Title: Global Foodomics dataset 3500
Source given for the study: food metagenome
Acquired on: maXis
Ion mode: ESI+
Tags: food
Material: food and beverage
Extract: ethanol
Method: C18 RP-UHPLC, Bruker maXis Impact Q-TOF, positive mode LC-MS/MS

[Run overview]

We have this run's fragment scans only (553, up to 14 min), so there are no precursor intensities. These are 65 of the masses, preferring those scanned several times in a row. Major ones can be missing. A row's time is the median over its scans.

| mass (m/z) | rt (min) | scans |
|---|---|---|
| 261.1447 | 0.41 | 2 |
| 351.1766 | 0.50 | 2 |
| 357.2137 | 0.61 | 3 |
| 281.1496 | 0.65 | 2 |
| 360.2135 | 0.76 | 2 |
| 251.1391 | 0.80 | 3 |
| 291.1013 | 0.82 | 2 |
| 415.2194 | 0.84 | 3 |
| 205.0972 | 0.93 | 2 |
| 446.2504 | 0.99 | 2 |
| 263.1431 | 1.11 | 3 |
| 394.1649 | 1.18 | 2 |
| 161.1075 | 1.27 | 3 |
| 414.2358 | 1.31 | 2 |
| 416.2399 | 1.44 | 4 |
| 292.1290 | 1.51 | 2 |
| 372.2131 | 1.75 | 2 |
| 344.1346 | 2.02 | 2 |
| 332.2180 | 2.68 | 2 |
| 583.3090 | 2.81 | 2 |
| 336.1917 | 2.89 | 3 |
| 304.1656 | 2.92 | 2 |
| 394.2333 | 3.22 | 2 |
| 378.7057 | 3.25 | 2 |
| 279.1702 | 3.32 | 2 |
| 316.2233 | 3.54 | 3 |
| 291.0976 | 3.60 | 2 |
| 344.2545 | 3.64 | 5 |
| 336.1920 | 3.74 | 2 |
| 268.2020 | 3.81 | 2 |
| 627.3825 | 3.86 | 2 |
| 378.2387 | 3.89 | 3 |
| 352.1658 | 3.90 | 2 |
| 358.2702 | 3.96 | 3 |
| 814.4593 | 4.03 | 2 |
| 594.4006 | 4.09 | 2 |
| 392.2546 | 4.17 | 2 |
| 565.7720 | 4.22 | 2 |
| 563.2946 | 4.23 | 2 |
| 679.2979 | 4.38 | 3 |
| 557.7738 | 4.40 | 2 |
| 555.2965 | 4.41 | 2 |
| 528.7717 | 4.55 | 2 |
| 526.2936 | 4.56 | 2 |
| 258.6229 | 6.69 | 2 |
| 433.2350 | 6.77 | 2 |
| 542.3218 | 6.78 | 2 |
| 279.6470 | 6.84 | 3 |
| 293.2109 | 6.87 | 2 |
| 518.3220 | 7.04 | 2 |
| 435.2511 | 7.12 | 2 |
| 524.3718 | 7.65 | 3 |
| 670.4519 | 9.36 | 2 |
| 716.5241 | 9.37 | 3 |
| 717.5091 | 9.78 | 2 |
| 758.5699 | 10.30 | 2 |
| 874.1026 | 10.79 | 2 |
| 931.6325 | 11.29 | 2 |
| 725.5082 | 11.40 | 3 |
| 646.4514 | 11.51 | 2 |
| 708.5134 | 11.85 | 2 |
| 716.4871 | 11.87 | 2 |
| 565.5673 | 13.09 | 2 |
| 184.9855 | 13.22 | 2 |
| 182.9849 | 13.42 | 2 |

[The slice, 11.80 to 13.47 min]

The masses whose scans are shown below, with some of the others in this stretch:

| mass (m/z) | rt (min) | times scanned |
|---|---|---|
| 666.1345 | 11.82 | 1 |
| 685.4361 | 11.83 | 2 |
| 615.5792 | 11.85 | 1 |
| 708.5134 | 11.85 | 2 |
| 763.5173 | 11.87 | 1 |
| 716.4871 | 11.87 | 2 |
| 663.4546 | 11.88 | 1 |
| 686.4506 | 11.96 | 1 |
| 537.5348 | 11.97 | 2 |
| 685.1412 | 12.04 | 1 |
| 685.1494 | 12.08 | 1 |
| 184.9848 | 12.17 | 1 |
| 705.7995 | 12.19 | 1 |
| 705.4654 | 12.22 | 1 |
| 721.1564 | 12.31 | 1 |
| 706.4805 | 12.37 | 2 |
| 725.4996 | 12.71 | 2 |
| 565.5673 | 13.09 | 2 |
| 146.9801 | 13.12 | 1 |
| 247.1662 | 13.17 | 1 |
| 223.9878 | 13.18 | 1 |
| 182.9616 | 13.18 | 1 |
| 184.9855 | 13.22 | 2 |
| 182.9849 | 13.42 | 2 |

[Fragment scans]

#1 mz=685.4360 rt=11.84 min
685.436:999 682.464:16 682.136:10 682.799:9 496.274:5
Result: Composition C42H63NaO4P+; not identified further. This ion alone may not settle the call.

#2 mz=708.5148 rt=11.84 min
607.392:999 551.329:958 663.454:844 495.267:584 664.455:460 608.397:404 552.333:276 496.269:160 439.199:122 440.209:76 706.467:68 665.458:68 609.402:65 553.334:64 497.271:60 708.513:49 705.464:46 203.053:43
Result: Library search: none. Candidate ion formulas, none certain: C51H66NO+, score 0.16.

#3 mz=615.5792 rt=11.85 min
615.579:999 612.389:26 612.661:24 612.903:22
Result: Tentative composition C38H76N2NaO2+. A better scan would help confirm this.

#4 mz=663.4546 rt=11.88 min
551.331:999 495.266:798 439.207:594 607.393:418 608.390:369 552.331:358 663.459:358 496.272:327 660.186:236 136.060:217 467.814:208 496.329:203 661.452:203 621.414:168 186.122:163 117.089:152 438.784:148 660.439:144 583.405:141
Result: Composition C42H64O4P+; not identified further. A better scan would help confirm this.

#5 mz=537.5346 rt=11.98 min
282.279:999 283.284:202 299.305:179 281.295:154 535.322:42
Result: Tentatively N-[2-(hexadecanoylamino)ethyl]hexadecanamide, CCCCCCCCCCCCCCCC(=O)NCCNC(=O)CCCCCCCCCCCCCCC or a related isomer (C34H68N2O2, [M+H]+).
Annotated peaks:
299.305 = C18H39N2O+
282.279 = C18H36NO+
281.295 = C18H37N2+

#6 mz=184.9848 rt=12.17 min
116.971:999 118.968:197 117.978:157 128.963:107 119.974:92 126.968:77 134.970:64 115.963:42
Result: Likely inorganic or metal-containing ion.

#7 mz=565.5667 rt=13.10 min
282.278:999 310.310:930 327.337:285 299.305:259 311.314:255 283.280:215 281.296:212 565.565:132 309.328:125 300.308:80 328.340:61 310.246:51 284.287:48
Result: Tentatively N-[2-(hexadecanoylamino)ethyl]octadecanamide, CCCCCCCCCCCCCCCCCC(=O)NCCNC(=O)CCCCCCCCCCCCCCC or a related isomer (C36H72N2O2, [M+H]+). Class: Fatty Acyls.
Annotated peaks:
565.565 = precursor
327.337 = C20H43N2O+
310.310 = C20H40NO+
299.305 = C18H39N2O+
282.278 = C18H36NO+
281.296 = C18H37N2+

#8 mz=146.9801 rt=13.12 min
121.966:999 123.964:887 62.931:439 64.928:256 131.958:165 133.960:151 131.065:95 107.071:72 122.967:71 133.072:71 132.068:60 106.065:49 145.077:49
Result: Likely inorganic or metal-containing ion.

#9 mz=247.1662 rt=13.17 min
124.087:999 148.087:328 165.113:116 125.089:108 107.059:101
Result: Tentative composition C12H19N6+.
Annotated peaks:
165.113 = C8H13N4+ (loss of C4H6N2)
148.087 = C8H10N3+ (loss of C4H9N3)
124.087 = C6H10N3+

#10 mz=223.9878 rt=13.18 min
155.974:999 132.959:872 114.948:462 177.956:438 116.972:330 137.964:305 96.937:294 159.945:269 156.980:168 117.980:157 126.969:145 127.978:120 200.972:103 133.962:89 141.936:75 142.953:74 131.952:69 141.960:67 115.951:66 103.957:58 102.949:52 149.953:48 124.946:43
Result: Likely inorganic or metal-containing ion.

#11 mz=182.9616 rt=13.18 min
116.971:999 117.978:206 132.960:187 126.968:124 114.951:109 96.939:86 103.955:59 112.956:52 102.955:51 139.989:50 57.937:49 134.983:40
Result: Likely inorganic or metal-containing ion.

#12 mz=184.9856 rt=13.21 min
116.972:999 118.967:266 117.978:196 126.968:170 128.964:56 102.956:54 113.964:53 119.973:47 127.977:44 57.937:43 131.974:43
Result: Likely inorganic or metal-containing ion.

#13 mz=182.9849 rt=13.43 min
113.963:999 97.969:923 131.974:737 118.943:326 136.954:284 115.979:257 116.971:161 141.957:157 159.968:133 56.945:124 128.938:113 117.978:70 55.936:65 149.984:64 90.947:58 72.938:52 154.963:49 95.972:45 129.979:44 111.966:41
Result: Likely inorganic or metal-containing ion.

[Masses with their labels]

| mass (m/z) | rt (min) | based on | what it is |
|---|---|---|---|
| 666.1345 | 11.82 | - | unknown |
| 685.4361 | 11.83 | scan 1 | probably C42H63NaO4P+ |
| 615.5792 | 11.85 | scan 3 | tentatively C38H76N2NaO2+ |
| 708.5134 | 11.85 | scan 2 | unknown |
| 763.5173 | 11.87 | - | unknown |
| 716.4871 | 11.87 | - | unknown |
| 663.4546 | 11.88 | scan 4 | probably C42H64O4P+ |
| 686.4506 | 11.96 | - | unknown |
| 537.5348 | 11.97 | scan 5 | tentatively N-[2-(hexadecanoylamino)ethyl]hexadecanamide or an isomer, C34H68N2O2 [M+H]+, usually a lab contaminant |
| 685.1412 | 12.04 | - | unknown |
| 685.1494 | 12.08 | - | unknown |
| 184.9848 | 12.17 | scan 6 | probably an inorganic or metal-containing ion |
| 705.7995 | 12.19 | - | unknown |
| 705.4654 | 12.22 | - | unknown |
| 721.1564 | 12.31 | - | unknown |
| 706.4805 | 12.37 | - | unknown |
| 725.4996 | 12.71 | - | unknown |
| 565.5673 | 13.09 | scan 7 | tentatively N-[2-(hexadecanoylamino)ethyl]octadecanamide or an isomer, C36H72N2O2 [M+H]+, usually a lab contaminant |
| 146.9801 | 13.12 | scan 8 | probably an inorganic or metal-containing ion |
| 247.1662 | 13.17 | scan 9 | tentatively C12H19N6+ |
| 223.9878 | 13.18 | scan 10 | probably an inorganic or metal-containing ion |
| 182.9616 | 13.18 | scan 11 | probably an inorganic or metal-containing ion |
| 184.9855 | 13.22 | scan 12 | probably an inorganic or metal-containing ion |
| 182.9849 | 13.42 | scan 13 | probably an inorganic or metal-containing ion |